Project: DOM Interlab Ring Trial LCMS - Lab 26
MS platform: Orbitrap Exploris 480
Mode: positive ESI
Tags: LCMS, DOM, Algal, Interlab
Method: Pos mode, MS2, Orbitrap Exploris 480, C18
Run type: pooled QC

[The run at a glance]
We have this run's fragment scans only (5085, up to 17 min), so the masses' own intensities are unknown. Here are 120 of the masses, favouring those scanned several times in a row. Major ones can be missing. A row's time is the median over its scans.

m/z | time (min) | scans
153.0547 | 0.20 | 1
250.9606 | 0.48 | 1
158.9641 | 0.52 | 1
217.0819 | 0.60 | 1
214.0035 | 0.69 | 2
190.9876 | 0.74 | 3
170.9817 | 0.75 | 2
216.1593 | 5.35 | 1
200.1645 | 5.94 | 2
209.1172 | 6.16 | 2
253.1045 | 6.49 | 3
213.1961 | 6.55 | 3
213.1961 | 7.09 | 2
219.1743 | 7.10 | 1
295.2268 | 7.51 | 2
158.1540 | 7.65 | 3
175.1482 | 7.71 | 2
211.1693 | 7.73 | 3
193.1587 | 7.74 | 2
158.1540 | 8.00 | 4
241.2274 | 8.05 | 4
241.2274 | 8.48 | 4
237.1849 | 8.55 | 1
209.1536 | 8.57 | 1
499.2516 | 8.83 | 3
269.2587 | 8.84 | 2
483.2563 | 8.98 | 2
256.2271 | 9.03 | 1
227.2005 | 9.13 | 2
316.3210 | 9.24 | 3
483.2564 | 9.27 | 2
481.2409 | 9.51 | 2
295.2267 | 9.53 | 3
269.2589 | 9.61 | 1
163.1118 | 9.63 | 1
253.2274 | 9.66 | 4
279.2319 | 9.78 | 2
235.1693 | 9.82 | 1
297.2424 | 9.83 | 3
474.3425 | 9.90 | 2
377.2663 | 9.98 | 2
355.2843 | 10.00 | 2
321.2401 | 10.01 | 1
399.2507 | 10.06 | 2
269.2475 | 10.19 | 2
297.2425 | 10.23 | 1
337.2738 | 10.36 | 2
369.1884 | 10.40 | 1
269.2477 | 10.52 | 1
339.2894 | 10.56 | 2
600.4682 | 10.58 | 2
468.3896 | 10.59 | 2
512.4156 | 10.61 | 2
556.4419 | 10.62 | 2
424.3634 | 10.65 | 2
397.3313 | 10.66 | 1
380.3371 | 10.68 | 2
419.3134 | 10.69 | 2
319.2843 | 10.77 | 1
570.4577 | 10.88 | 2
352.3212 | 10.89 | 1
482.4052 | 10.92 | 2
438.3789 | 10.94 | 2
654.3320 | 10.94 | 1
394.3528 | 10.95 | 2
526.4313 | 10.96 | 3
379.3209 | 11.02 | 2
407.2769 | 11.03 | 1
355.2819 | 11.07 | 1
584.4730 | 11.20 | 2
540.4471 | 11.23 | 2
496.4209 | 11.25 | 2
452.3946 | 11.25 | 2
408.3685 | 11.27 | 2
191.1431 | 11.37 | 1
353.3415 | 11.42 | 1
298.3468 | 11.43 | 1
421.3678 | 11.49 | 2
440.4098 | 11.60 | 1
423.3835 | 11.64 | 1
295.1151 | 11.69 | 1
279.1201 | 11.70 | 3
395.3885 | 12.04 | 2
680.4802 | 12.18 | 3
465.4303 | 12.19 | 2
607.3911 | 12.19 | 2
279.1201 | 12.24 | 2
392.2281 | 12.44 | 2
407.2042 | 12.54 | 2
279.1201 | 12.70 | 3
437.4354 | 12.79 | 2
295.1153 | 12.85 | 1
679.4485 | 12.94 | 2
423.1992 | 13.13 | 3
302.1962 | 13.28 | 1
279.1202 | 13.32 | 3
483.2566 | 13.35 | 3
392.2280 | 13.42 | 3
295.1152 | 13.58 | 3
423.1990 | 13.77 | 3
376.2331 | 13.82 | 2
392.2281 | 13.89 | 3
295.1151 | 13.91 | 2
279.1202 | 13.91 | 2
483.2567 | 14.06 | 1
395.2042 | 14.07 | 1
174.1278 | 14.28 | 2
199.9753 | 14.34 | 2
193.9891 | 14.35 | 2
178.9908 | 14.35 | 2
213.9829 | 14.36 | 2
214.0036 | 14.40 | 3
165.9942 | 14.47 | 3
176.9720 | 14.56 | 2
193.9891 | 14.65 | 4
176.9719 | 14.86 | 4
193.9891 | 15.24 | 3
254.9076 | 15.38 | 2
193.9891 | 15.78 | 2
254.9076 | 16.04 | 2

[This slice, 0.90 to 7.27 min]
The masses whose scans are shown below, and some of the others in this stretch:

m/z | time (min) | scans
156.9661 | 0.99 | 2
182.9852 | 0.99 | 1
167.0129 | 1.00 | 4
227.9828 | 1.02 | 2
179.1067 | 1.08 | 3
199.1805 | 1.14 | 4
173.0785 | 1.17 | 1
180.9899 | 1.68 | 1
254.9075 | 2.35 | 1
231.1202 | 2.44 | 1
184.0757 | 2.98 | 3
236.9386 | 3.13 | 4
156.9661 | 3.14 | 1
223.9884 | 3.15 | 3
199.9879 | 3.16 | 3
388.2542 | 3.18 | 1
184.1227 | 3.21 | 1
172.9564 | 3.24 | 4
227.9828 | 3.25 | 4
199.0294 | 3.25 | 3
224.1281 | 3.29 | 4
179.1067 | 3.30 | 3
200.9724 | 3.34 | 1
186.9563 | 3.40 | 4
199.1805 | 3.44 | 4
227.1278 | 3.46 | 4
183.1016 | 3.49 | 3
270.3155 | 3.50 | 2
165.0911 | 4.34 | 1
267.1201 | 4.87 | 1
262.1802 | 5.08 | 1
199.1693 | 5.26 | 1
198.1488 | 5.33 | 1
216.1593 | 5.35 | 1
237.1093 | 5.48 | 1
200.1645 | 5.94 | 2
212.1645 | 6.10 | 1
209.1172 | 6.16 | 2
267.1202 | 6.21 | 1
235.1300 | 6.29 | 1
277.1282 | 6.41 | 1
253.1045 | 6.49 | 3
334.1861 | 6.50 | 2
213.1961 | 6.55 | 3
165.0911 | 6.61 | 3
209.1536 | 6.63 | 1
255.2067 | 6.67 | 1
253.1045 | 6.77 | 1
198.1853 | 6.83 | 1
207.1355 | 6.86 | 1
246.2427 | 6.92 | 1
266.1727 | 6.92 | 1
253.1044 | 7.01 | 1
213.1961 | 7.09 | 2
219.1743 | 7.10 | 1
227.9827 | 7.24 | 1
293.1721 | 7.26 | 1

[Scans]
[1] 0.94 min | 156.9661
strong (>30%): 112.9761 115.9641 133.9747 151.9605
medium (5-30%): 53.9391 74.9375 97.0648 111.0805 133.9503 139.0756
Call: Reads as inorganic or metal-containing ion.

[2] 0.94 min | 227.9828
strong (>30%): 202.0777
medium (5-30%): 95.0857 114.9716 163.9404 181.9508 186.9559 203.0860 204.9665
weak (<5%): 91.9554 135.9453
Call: Reads as inorganic or metal-containing ion.

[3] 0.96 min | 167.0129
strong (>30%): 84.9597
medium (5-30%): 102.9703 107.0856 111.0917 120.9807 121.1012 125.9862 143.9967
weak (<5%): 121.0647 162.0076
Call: Reads as inorganic or metal-containing ion.

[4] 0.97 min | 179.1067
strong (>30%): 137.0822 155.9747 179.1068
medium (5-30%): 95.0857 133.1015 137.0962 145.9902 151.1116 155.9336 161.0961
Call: Ion formula C11H15O2+; adduct and structure open. A better scan would help confirm this.

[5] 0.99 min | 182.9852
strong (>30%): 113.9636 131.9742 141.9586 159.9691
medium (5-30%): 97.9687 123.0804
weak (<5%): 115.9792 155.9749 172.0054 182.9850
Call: Reads as inorganic or metal-containing ion.

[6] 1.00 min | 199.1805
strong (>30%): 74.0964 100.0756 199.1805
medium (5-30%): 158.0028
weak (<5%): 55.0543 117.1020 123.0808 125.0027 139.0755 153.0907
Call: Tentatively 3-cyclohexyl-1,1-diethylurea, CCN(CC)C(=O)NC1CCCCC1 or a related isomer (C11H22N2O, [M+H]+).
Fragment ions: 74.0964 = C4H12N+ | 100.0756 = C5H10NO+ | 117.1020 = C5H13N2O+ | 199.1805 = C11H23N2O+ precursor
Possible structures for C11H22N2O [M+H]+ (probability): 47% 3-cyclohexyl-1,1-diethylurea, CCN(CC)C(=O)NC1CCCCC1 | 53% something else

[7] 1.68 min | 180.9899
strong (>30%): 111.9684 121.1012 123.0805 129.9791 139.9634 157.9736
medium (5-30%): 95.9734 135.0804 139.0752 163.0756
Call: No annotation.

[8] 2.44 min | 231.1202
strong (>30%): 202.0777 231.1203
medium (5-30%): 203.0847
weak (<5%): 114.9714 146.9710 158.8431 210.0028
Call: Ion formula C9H20NaO5+; adduct and structure open. This ion alone may not settle the call. Some main peaks are unassigned, so the spectrum may be mixed.

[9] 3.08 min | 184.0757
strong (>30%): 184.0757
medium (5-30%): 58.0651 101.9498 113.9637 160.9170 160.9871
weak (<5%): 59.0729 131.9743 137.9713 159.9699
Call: Reads as inorganic or metal-containing ion. A better scan would help confirm this.

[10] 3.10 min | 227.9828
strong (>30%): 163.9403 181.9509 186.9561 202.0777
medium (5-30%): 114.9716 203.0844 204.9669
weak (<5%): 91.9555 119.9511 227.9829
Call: Reads as inorganic or metal-containing ion.

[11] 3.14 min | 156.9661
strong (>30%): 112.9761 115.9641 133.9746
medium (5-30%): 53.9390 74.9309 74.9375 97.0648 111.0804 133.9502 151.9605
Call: Reads as inorganic or metal-containing ion.

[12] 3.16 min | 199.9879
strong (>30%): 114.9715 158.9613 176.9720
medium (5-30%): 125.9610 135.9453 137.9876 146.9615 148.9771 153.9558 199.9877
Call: Reads as inorganic or metal-containing ion.

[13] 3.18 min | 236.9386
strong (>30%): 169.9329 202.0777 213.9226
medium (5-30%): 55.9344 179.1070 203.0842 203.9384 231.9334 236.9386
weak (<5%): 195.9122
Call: Reads as inorganic or metal-containing ion.

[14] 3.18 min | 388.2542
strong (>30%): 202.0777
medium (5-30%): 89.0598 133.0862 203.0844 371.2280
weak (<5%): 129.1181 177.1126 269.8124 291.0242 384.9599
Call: Best ion formula, uncertain: C16H38NO9+.

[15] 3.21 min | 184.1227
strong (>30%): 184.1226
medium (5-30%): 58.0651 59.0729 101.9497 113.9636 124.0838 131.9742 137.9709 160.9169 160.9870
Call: Unknown.

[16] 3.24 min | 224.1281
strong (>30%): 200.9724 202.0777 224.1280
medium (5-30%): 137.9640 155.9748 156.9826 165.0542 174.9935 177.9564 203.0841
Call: Best ion formula, uncertain: C12H18NO3+. This ion alone may not settle the call. Some main peaks are unassigned, so the spectrum may be mixed.

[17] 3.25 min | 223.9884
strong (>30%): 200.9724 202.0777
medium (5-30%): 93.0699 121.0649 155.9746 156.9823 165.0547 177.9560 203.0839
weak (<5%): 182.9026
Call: Reads as metal adduct ion.

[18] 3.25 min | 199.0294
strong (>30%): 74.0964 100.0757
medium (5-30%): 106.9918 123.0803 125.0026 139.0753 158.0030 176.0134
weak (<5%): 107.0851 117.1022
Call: Not annotated.

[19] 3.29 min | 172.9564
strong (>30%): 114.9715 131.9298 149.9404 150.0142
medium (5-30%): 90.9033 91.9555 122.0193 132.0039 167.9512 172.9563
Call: Reads as inorganic or metal-containing ion.

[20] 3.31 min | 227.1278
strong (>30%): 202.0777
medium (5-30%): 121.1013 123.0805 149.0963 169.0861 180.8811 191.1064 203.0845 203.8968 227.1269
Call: C12H19O4+; most likely C12H18O4 as [M+H]+. No structure assigned. Some main peaks are unassigned, so the spectrum may be mixed.

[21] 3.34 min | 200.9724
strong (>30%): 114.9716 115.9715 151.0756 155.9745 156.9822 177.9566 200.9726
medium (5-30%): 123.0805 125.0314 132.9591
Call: Reads as inorganic or metal-containing ion. A better scan would help confirm this.

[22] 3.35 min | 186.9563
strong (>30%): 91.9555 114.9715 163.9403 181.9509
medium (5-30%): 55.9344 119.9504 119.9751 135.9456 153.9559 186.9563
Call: Reads as inorganic or metal-containing ion.

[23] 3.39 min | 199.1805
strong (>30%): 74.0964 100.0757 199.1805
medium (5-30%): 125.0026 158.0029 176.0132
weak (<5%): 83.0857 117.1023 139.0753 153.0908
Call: Tentatively 3-cyclohexyl-1,1-diethylurea, CCN(CC)C(=O)NC1CCCCC1 or a related isomer (C11H22N2O, [M+H]+).
Fragment ions: 74.0964 = C4H12N+ | 83.0857 = C6H11+ | 100.0757 = C5H10NO+ | 117.1023 = C5H13N2O+ | 199.1805 = C11H23N2O+ precursor
Possible structures for C11H22N2O [M+H]+ (probability): 47% 3-cyclohexyl-1,1-diethylurea, CCN(CC)C(=O)NC1CCCCC1 | 53% something else

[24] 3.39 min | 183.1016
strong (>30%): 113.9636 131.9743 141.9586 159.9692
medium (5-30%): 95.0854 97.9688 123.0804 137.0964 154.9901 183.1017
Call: Best ion formula, uncertain: C10H15O3+. This ion alone may not settle the call. Some main peaks are unassigned, so the spectrum may be mixed.

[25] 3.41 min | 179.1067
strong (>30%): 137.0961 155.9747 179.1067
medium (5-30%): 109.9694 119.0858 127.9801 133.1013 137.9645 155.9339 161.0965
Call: Ion formula C11H15O2+; adduct and structure open. A better scan would help confirm this.

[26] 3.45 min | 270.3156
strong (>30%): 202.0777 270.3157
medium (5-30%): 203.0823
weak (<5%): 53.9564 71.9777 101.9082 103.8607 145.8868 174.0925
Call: Best ion formula, uncertain: C18H40N+. Some main peaks are unassigned, so the spectrum may be mixed.

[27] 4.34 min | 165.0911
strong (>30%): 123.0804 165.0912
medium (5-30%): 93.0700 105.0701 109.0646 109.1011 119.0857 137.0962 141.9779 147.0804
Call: Ion formula C10H13O2+; adduct and structure open.
Fragment ions: 93.0700 = C7H9+ | 105.0701 = C8H9+ | 109.0646 = C7H9O+ | 109.1011 = C8H13+ | 119.0857 = C9H11+ | 137.0962 = C9H13O+ | 147.0804 = C10H11O+ | 165.0912 = C10H13O2+ precursor

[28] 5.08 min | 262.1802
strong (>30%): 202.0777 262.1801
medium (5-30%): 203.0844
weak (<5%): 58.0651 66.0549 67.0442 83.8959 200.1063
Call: Best ion formula, uncertain: C16H24NO2+. Some main peaks are unassigned, so the spectrum may be mixed.

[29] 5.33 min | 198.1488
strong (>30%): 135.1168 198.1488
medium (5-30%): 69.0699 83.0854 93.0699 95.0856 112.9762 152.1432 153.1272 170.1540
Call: Ion formula C11H20NO2+; adduct and structure open.
Fragment ions: 69.0699 = C5H9+ | 83.0854 = C6H11+ | 93.0699 = C7H9+ | 95.0856 = C7H11+ | 135.1168 = C10H15+ | 152.1432 = C10H18N+ | 153.1272 = C10H17O+ | 170.1540 = C10H20NO+ | 198.1488 = C11H20NO2+ precursor

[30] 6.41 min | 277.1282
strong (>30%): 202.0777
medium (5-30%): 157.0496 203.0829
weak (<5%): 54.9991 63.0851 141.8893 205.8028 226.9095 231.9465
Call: Best ion formula, uncertain: C12H21O7+. Some main peaks are unassigned, so the spectrum may be mixed.

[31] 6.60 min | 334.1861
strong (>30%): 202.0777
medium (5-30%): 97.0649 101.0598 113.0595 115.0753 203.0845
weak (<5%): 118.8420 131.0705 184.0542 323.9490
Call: Best ion formula, uncertain: C15H28NO7+. This spectrum alone may not be enough to confirm it. Some main peaks are unassigned, so the spectrum may be mixed.

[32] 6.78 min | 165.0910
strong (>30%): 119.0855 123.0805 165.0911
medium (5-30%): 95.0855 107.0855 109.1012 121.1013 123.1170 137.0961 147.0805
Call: Ion formula C10H13O2+; adduct and structure open.
Fragment ions: 95.0855 = C7H11+ | 107.0855 = C8H11+ | 109.1012 = C8H13+ | 119.0855 = C9H11+ | 121.1013 = C9H13+ | 137.0961 = C9H13O+ | 147.0805 = C10H11O+ | 165.0911 = C10H13O2+ precursor

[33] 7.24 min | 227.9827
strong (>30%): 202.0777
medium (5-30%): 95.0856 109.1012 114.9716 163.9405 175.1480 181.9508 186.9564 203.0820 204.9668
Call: Reads as inorganic or metal-containing ion.

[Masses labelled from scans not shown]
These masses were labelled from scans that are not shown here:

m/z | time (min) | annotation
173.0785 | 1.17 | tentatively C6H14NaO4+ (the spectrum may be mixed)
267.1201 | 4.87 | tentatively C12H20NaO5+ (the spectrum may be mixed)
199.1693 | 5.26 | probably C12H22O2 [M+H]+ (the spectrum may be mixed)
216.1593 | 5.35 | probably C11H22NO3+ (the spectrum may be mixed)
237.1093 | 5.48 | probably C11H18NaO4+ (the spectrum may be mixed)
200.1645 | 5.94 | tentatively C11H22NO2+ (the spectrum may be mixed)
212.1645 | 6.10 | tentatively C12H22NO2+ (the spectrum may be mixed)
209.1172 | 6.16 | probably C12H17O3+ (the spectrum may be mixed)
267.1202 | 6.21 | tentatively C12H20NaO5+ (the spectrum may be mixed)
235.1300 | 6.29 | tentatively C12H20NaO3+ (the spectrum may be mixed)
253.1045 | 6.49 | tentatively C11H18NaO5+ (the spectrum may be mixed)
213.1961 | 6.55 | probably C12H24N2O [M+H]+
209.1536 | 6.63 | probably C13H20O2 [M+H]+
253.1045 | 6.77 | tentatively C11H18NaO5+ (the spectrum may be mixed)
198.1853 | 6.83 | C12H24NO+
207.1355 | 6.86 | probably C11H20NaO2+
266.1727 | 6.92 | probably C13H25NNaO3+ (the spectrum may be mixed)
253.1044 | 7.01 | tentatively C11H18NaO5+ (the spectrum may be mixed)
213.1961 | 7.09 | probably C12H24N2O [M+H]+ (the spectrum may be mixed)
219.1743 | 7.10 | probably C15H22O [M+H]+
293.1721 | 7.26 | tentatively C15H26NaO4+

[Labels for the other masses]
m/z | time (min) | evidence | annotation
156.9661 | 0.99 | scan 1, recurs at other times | probably an inorganic or metal-containing ion (perhaps background, or a peak's tail)
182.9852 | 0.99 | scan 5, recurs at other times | probably an inorganic or metal-containing ion (perhaps background, or a peak's tail)
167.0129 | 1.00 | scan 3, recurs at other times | probably an inorganic or metal-containing ion (perhaps background, or a peak's tail)
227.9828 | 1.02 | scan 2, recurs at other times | probably an inorganic or metal-containing ion (perhaps background, or a peak's tail)
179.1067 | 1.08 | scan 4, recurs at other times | probably C11H15O2+ (perhaps background, or a peak's tail)
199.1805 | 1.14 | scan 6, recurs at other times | tentatively 3-cyclohexyl-1,1-diethylurea or an isomer, C11H22N2O [M+H]+ (perhaps background, or a peak's tail)
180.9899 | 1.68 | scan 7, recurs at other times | unassigned (perhaps background, or a peak's tail)
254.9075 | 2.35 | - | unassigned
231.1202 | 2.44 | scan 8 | probably C9H20NaO5+ (the spectrum may be mixed)
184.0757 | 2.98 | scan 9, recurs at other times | probably an inorganic or metal-containing ion (perhaps background, or a peak's tail)
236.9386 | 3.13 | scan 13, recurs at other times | probably an inorganic or metal-containing ion (perhaps background, or a peak's tail)
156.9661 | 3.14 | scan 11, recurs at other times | probably an inorganic or metal-containing ion (perhaps background, or a peak's tail)
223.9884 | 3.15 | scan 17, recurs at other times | probably a metal adduct ion (perhaps background, or a peak's tail)
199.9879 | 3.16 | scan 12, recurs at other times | probably an inorganic or metal-containing ion (perhaps background, or a peak's tail)
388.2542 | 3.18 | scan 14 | tentatively C16H38NO9+
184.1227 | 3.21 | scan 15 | unassigned
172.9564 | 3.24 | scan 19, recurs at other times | probably an inorganic or metal-containing ion (perhaps background, or a peak's tail)
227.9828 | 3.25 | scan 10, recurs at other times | probably an inorganic or metal-containing ion (perhaps background, or a peak's tail)
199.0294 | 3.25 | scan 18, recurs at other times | unassigned (perhaps background, or a peak's tail)
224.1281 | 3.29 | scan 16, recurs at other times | tentatively C12H18NO3+ (the spectrum may be mixed) (perhaps background, or a peak's tail)
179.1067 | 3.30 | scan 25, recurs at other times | probably C11H15O2+ (perhaps background, or a peak's tail)
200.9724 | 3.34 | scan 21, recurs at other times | probably an inorganic or metal-containing ion (perhaps background, or a peak's tail)
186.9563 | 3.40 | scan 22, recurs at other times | probably an inorganic or metal-containing ion (perhaps background, or a peak's tail)
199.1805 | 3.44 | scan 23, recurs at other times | tentatively 3-cyclohexyl-1,1-diethylurea or an isomer, C11H22N2O [M+H]+ (perhaps background, or a peak's tail)
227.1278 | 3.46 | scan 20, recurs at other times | probably C12H18O4 [M+H]+ (the spectrum may be mixed) (perhaps background, or a peak's tail)
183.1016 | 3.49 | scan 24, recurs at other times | tentatively C10H15O3+ (the spectrum may be mixed) (perhaps background, or a peak's tail)
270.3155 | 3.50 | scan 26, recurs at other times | tentatively C18H40N+ (the spectrum may be mixed) (perhaps background, or a peak's tail)
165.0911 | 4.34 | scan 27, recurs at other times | C10H13O2+ (perhaps background, or a peak's tail)
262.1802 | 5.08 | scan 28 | tentatively C16H24NO2+ (the spectrum may be mixed)
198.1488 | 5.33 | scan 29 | C11H20NO2+
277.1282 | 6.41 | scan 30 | tentatively C12H21O7+ (the spectrum may be mixed)
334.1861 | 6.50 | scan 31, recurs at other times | tentatively C15H28NO7+ (the spectrum may be mixed) (perhaps background, or a peak's tail)
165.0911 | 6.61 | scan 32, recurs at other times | C10H13O2+ (perhaps background, or a peak's tail)
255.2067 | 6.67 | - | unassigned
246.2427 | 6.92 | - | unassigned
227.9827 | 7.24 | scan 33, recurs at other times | probably an inorganic or metal-containing ion (perhaps background, or a peak's tail)